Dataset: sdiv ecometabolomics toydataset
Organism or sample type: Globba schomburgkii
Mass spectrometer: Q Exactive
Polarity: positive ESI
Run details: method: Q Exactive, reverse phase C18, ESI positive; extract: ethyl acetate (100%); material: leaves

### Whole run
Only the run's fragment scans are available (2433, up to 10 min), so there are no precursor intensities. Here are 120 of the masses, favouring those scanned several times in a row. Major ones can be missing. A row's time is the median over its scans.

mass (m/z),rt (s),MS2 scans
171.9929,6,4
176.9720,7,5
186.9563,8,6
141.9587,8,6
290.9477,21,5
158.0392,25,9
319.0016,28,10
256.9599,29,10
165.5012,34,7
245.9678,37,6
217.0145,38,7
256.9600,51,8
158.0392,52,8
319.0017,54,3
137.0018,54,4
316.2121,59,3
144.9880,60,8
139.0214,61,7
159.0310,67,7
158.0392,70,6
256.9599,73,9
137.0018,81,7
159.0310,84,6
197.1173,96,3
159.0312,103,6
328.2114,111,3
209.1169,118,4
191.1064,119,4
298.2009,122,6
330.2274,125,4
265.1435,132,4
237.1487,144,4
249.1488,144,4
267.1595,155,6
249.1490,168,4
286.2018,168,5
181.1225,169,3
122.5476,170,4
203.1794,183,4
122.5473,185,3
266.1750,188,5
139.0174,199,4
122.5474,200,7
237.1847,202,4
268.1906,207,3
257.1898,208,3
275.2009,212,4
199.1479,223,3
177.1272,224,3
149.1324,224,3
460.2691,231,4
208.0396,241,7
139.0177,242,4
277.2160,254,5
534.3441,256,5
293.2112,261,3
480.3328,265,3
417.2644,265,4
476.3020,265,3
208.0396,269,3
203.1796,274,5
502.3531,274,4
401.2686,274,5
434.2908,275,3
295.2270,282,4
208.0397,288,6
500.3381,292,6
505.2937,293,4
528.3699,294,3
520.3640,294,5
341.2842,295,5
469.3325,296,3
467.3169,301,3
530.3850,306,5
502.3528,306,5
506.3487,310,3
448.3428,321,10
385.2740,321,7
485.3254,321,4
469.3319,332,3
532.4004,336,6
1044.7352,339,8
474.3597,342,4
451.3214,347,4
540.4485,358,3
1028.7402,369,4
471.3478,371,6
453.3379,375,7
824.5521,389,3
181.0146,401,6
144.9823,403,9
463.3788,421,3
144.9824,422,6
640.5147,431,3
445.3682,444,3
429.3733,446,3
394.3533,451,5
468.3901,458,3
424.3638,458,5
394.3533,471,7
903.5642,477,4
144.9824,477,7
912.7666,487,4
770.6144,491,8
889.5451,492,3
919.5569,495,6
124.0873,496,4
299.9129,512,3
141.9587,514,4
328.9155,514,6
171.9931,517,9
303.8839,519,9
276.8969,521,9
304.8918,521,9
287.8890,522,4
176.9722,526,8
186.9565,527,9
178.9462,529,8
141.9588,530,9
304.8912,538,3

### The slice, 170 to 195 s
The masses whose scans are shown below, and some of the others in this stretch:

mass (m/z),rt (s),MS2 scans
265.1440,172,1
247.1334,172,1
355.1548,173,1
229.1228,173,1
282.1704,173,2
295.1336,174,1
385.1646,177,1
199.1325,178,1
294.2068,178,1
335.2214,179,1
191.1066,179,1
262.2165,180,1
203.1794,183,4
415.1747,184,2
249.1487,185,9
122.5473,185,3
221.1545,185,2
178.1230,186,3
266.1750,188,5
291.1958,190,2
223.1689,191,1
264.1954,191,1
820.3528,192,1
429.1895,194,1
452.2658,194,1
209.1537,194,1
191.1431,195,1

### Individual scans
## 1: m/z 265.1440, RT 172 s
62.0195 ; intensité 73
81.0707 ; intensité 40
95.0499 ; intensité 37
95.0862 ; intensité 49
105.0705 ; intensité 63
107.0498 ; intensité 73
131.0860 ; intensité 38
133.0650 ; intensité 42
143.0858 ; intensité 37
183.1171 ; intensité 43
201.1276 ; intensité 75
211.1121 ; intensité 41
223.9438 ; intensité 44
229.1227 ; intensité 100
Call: Assigned ions: 229.1227 C15H17O2+, 201.1276 C14H17O+, 183.1171 C14H15+, 107.0498 C7H7O+, 105.0705 C8H9+, 95.0862 C7H11+. Likely formula C15H20O4 ([M+H]+, ion C15H21O4+). (p = 0.78)

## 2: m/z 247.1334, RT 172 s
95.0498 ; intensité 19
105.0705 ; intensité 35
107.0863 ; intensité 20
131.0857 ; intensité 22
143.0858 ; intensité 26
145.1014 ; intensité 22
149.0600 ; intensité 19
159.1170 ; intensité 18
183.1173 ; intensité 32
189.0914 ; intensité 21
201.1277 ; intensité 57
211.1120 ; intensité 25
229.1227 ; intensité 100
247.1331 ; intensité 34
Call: Elutes with scan 1, and the two masses fit one molecule, C15H20O4, as [M+H]+ there and [M+H-H2O]+ here. The ion is then C15H19O3+.

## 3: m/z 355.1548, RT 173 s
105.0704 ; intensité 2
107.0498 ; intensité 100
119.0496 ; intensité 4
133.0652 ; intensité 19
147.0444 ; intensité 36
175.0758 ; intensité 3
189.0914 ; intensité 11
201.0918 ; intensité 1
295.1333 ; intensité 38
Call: Fragments: 295.1333 C19H19O3+, 147.0444 C9H7O2+, 133.0652 C9H9O+, 107.0498 C7H7O+. Likely formula C21H22O5 ([M+H]+, ion C21H23O5+). (p = 0.97). Class: Diarylheptanoids.
Structure candidates for C21H22O5 [M+H]+, most likely first:
  CC(=O)OC(CCc1ccc(O)cc1)CC(=O)C=Cc1ccc(O)cc1 (in silico), p=0.20
  none of these, p=0.80

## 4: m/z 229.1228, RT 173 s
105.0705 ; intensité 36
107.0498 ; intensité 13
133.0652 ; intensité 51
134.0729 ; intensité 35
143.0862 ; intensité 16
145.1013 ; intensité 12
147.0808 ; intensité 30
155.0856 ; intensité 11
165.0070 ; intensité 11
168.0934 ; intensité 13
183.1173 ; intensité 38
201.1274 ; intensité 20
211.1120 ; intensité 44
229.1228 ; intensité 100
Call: Elutes with scan 1, and the two masses fit one molecule, C15H20O4, as [M+H]+ there and [M+H-2H2O]+ here. That would make the ion C15H17O2+.

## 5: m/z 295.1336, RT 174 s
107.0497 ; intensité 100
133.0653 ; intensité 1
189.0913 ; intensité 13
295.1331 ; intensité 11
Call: Fragments: 189.0913 C12H13O2+, 107.0497 C7H7O+. Likely formula C19H18O3 ([M+H]+, ion C19H19O3+). (p = 0.78).
Structure candidates, most likely first:
  1,7-bis(4-hydroxyphenyl)hepta-4E-6E-dien-3-one, O=C(C=CC=Cc1ccc(O)cc1)CCc1ccc(O)cc1 as [M+H]+, p=0.46
  Tetrahydrobisdemethoxydiferuloylmethane, O=C(CCc1ccc(O)cc1)CC(=O)CCc1ccc(O)cc1 as [M+H-H2O]+, p=0.07
  7-(4-hydroxyphenyl)-1-phenylhept-1-ene-3,5-dione, O=C(C=Cc1ccccc1)CC(=O)CCc1ccc(O)cc1 as [M+H]+, p=0.03
  none of these, p=0.44

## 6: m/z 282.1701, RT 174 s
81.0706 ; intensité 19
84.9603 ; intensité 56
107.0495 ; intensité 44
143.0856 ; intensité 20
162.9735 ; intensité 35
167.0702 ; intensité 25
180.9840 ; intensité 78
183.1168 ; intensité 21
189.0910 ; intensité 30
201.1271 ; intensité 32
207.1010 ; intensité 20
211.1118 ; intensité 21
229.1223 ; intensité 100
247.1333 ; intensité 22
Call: Appears at about the same time as scan 1, and the two masses fit one molecule, C15H20O4, as [M+H]+ there and [M+NH4]+ here. That would make the ion C15H24NO4+.

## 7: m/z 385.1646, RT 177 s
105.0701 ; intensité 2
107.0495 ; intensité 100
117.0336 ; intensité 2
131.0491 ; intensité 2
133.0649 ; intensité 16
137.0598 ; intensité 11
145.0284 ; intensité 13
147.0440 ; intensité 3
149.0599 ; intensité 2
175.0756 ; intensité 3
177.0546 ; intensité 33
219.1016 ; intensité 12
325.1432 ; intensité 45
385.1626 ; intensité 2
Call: Mass differences fit C2H4O2 to 325.1432. Fragment formulas: 325.1432 C20H21O4+, 107.0495 C7H7O+. Tentative composition C22H25O6+. (p = 0.64)

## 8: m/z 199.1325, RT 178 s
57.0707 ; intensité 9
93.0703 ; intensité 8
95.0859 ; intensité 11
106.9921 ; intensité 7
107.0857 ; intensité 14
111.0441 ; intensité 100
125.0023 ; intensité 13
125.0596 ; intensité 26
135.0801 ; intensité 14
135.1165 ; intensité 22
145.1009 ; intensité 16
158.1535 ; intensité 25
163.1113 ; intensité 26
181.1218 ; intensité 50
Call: Peaks explained: 181.1218 C11H17O2+, 163.1113 C11H15O+, 125.0596 C7H9O2+, 111.0441 C6H7O2+. Ion formula C11H19O3+; adduct and structure open. (p = 1.00)

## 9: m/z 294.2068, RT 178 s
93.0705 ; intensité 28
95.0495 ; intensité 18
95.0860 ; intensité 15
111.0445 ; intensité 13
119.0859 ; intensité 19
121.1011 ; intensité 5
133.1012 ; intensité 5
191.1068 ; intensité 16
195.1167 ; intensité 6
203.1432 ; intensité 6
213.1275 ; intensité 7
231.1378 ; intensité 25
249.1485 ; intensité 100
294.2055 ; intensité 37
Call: Fragments: 249.1485 C15H21O3+, 231.1378 C15H19O2+, 93.0705 C7H9+. Ion formula C17H28NO3+; adduct and structure open. (p = 0.98)

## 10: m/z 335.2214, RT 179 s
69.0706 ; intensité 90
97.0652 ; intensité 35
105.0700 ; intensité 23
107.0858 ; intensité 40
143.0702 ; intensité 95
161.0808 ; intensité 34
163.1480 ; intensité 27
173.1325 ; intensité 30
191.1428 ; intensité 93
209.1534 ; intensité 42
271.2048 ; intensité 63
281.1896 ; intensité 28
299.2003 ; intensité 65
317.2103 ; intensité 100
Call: Peaks explained: 317.2103 C20H29O3+, 143.0702 C7H11O3+. Ion formula C20H31O4+; adduct and structure open. (p = 1.00)

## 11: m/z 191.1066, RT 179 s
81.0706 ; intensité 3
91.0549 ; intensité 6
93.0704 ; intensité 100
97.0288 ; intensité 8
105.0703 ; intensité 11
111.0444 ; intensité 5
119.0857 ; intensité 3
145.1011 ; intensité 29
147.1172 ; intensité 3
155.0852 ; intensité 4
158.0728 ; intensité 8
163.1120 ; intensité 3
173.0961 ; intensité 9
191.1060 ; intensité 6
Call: Assigned ions: 145.1011 C11H13+, 105.0703 C8H9+, 93.0704 C7H9+. Ion formula C12H15O2+; adduct and structure open. (p = 0.99)

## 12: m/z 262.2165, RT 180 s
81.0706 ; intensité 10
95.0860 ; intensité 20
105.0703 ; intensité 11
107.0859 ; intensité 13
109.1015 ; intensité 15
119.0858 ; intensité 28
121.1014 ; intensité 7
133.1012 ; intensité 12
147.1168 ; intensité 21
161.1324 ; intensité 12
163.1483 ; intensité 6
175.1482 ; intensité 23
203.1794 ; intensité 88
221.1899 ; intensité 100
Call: Assigned ions: 221.1899 C15H25O+, 203.1794 C15H23+, 119.0858 C9H11+. Ion formula C17H28NO+; adduct and structure open. (p = 0.94)

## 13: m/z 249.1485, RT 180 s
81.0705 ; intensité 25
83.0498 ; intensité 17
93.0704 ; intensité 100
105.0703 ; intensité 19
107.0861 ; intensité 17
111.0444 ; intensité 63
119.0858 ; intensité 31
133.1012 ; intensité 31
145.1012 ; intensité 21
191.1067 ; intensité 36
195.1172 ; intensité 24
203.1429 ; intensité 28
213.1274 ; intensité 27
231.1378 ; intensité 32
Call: Assigned ions: 191.1067 C12H15O2+, 111.0444 C6H7O2+, 93.0704 C7H9+. Ion formula C15H21O3+; adduct and structure open. (p = 1.00)

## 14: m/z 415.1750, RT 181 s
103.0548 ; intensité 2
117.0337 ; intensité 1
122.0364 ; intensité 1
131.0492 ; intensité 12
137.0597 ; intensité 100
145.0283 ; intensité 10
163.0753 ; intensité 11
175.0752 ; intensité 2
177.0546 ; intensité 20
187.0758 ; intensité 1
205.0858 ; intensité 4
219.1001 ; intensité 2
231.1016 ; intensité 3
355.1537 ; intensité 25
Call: Assigned ions: 355.1537 C21H23O5+, 177.0546 C10H9O3+, 137.0597 C8H9O2+, 131.0492 C9H7O+. Likely formula C23H26O7 ([M+H]+, ion C23H27O7+). (p = 0.99). Class: Diarylheptanoids.
Structure candidates for C23H26O7 [M+H]+, most likely first:
  COc1cc(C=CC(=O)CC(CCc2ccc(O)c(OC)c2)OC(C)=O)ccc1O (in silico), p=0.17
  none of these, p=0.83

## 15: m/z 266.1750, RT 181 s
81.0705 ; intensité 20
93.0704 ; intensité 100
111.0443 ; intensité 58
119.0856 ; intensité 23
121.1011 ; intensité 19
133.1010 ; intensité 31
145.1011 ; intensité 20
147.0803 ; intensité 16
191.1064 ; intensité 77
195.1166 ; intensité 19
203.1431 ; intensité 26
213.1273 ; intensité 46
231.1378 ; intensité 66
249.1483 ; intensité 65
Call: Ion formula C15H24NO3+; adduct and structure open. This ion alone may not settle the call. (p = 0.96)

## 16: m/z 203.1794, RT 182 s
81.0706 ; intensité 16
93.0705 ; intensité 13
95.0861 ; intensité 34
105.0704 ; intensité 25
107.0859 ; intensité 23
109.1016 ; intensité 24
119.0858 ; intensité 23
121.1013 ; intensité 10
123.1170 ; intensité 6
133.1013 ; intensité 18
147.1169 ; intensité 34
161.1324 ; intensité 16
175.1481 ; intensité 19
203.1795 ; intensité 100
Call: Assigned product ions: 147.1169 C11H15+, 105.0704 C8H9+, 95.0861 C7H11+. Ion formula C15H23+; adduct and structure open. (p = 1.00)

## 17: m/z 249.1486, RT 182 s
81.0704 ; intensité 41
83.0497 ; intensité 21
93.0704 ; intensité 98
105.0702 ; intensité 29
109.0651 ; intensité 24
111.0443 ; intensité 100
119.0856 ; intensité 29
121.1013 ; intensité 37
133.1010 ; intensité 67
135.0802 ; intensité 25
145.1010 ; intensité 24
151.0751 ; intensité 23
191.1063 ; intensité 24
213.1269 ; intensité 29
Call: Fragment formulas: 133.1010 C10H13+, 121.1013 C9H13+, 119.0856 C9H11+, 111.0443 C6H7O2+, 93.0704 C7H9+, 81.0704 C6H9+. Ion formula C15H21O3+; adduct and structure open. (p = 1.00)

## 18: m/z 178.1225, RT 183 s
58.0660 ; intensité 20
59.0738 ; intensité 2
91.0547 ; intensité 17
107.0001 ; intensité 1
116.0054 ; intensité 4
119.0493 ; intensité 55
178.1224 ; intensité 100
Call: Ion formula C11H16NO+; adduct and structure open. (p = 1.00). Class: Benzene and substituted derivatives.
Structure candidates for C11H16NO [M]+, most likely first:
  (3-formylphenyl)methyl-trimethylazanium, C[N+](C)(C)Cc1cccc(C=O)c1, p=0.34
  (2-formylphenyl)methyl-trimethylazanium, C[N+](C)(C)Cc1ccccc1C=O, p=0.27
  trimethyl(phenacyl)azanium, C[N+](C)(C)CC(=O)c1ccccc1, p=0.16
  (4-formylphenyl)methyl-trimethylazanium, C[N+](C)(C)Cc1ccc(C=O)cc1, p=0.04
  none of these, p=0.19

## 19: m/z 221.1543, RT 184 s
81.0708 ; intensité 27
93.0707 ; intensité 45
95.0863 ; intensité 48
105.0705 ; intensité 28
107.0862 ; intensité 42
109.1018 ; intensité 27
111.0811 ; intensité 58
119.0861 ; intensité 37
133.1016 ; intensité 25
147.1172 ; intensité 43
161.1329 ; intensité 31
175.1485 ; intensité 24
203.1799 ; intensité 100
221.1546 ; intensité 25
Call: Mass differences fit CH2O2 to 175.1485, C2H4O2 to 161.1329. Assigned ions: 147.1172 C11H15+, 111.0811 C7H11O+, 95.0863 C7H11+, 93.0707 C7H9+. Ion formula C14H21O2+; adduct and structure open. (p = 1.00)

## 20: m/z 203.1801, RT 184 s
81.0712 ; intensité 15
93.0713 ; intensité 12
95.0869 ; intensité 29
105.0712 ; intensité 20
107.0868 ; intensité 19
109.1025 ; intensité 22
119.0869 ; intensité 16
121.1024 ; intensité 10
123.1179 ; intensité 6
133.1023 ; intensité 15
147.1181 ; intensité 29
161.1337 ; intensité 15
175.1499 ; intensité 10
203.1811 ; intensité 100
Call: Assigned product ions: 147.1181 C11H15+, 119.0869 C9H11+, 109.1025 C8H13+, 107.0868 C8H11+, 105.0712 C8H9+, 95.0869 C7H11+. Ion formula C15H23+; adduct and structure open. (p = 1.00)

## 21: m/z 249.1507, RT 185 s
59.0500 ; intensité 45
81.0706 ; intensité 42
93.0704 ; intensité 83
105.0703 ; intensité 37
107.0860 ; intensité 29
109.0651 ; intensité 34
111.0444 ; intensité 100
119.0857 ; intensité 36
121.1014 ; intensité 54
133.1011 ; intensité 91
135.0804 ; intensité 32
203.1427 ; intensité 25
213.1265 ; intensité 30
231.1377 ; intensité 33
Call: Ion formula C15H21O3+; adduct and structure open. (p = 1.00)

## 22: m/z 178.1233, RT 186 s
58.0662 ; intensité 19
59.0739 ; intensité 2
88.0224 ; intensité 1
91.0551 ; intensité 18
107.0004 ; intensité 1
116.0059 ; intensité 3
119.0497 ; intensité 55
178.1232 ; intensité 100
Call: Assigned product ions: 119.0497 C8H7O+, 58.0662 C3H8N+. Ion formula C11H16NO+; adduct and structure open. (p = 1.00). Class: Benzene and substituted derivatives.
Structure candidates for C11H16NO [M]+, most likely first:
  (3-formylphenyl)methyl-trimethylazanium, C[N+](C)(C)Cc1cccc(C=O)c1, p=0.34
  (2-formylphenyl)methyl-trimethylazanium, C[N+](C)(C)Cc1ccccc1C=O, p=0.27
  trimethyl(phenacyl)azanium, C[N+](C)(C)CC(=O)c1ccccc1, p=0.16
  (4-formylphenyl)methyl-trimethylazanium, C[N+](C)(C)Cc1ccc(C=O)cc1, p=0.04
  none of these, p=0.19

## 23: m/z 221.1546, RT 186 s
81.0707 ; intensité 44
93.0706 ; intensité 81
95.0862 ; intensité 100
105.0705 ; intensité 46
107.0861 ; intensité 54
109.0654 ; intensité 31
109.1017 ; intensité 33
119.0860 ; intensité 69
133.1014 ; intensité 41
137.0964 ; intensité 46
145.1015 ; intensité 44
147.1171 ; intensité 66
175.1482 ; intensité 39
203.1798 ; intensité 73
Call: Assigned product ions: 147.1171 C11H15+, 119.0860 C9H11+, 95.0862 C7H11+, 93.0706 C7H9+. Ion formula C14H21O2+; adduct and structure open. (p = 1.00)

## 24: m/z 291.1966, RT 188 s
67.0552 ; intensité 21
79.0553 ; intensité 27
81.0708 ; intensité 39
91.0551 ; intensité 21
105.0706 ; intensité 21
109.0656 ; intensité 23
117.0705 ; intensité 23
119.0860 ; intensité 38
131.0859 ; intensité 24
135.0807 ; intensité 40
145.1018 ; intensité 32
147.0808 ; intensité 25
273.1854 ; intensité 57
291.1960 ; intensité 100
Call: Fragments: 273.1854 C18H25O2+, 135.0807 C9H11O+. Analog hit: FA 18:3;O2 | [M+H-H2O]+ | delta -2.0157 | -H2. That gives C18H27O3+. Treat the relationship as a lead only.

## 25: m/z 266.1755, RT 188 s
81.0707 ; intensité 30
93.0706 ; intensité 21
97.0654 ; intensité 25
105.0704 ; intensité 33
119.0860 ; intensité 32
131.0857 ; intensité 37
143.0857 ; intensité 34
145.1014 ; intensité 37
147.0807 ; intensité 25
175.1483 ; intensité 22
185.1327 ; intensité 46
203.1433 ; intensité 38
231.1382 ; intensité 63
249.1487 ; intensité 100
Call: Peaks explained: 249.1487 C15H21O3+, 231.1382 C15H19O2+, 203.1433 C14H19O+, 185.1327 C14H17+. Likely formula C15H20O3 ([M+NH4]+, ion C15H24NO3+). (p = 0.97) Class: Prenol lipids.

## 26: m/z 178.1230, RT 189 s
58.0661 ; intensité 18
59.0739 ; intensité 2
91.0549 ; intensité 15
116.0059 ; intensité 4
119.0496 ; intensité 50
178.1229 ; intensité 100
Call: Peaks explained: 119.0496 C8H7O+, 91.0549 C7H7+, 58.0661 C3H8N+. Ion formula C11H16NO+; adduct and structure open. (p = 1.00). Class: Benzene and substituted derivatives.
Structure candidates for C11H16NO [M]+, most likely first:
  (3-formylphenyl)methyl-trimethylazanium, C[N+](C)(C)Cc1cccc(C=O)c1, p=0.34
  (2-formylphenyl)methyl-trimethylazanium, C[N+](C)(C)Cc1ccccc1C=O, p=0.27
  trimethyl(phenacyl)azanium, C[N+](C)(C)CC(=O)c1ccccc1, p=0.16
  (4-formylphenyl)methyl-trimethylazanium, C[N+](C)(C)Cc1ccc(C=O)cc1, p=0.04
  none of these, p=0.19

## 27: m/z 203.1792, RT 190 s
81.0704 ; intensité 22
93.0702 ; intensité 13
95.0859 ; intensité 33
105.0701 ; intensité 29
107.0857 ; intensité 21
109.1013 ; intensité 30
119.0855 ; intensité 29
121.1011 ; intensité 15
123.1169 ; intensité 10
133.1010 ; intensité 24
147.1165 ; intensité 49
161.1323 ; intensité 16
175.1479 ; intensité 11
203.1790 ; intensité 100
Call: Fragments: 147.1165 C11H15+, 95.0859 C7H11+. Ion formula C15H23+; adduct and structure open. (p = 1.00)

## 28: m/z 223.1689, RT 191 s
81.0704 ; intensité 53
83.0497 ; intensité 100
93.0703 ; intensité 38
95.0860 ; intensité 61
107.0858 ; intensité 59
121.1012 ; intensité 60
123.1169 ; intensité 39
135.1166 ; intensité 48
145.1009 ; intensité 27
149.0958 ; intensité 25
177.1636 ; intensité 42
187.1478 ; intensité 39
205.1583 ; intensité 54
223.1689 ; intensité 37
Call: Assigned product ions: 121.1012 C9H13+, 95.0860 C7H11+, 83.0497 C5H7O+. Ion formula C14H23O2+; adduct and structure open. (p = 1.00)

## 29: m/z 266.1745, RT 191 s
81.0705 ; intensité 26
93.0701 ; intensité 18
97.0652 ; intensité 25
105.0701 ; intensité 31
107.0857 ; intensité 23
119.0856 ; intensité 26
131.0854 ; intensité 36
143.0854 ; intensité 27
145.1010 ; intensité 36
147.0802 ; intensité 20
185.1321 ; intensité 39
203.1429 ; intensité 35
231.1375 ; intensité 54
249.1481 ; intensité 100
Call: Assigned ions: 249.1481 C15H21O3+, 231.1375 C15H19O2+. Likely formula C15H20O3 ([M+NH4]+, ion C15H24NO3+). (p = 0.98) Class: Prenol lipids.

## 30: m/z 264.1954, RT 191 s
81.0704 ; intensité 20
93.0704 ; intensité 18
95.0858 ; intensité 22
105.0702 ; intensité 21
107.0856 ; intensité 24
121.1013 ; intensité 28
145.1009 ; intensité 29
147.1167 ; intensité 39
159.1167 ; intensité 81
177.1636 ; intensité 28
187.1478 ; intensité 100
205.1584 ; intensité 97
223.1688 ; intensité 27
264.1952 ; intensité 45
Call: Fragments: 205.1584 C14H21O+, 187.1478 C14H19+, 159.1167 C12H15+. Ion formula C16H26NO2+; adduct and structure open. (p = 0.95)

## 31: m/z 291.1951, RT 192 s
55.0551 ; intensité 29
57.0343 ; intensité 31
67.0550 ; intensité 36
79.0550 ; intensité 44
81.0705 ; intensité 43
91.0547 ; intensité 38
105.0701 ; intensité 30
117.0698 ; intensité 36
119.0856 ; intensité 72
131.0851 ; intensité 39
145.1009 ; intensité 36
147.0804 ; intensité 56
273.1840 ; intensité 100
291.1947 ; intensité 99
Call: Assigned ions: 273.1840 C18H25O2+, 119.0856 C9H11+. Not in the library, but it fragments like FA 18:4;O offset by -2.0157 = -H2. Likely C18H26O3, observed as [M+H]+. Reads as two fewer hydrogens (one more ring or double bond). The link is tentative.

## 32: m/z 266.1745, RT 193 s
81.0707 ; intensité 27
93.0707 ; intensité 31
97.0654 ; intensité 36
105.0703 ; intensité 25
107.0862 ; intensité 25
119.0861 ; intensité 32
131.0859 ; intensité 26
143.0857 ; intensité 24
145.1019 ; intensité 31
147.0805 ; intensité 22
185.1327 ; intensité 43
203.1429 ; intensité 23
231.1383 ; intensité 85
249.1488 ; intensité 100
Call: Assigned ions: 249.1488 C15H21O3+, 231.1383 C15H19O2+. Likely formula C15H20O3 ([M+NH4]+, ion C15H24NO3+). (p = 0.97) Class: Prenol lipids.

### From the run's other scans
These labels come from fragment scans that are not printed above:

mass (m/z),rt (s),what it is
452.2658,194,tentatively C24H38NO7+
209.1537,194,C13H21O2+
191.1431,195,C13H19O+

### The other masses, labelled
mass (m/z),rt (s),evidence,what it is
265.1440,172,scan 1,probably C15H20O4 [M+H]+
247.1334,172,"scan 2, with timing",probably [M+H-H2O]+ of the molecule that gives 265.1440 (C15H20O4)
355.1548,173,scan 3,probably C21H22O5 [M+H]+
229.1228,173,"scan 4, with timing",probably [M+H-2H2O]+ of the molecule that gives 265.1440 (C15H20O4)
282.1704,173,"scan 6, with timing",probably [M+NH4]+ of the molecule that gives 265.1440 (C15H20O4)
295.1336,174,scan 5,probably C19H18O3 [M+H]+
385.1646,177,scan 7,tentatively C22H25O6+
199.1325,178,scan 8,C11H19O3+
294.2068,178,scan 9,C17H28NO3+
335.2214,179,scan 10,C20H31O4+
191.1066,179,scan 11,C12H15O2+
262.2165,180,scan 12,C17H28NO+
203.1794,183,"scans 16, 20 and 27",C15H23+
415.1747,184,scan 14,probably C23H26O7 [M+H]+
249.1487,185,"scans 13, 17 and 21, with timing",probably [M+H]+ of the molecule that gives 266.1750 (C15H20O3)
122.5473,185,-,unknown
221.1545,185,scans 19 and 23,C14H21O2+
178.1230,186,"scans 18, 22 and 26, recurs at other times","C11H16NO+ (perhaps background, or a peak's tail)"
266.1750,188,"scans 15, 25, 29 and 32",probably C15H20O3 [M+NH4]+
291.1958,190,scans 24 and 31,probably C18H26O3 [M+H]+
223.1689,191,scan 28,C14H23O2+
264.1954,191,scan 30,C16H26NO2+
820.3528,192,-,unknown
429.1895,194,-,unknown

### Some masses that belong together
- At 172 s, 4 masses probably come from one molecule, C15H20O4: 265.1440 [M+H]+, 282.1704 [M+NH4]+, 247.1334 [M+H-H2O]+ and 229.1228 [M+H-2H2O]+.
- At 188 s, 2 masses probably come from one molecule, C15H20O3: 266.1750 [M+NH4]+ and 249.1487 [M+H]+.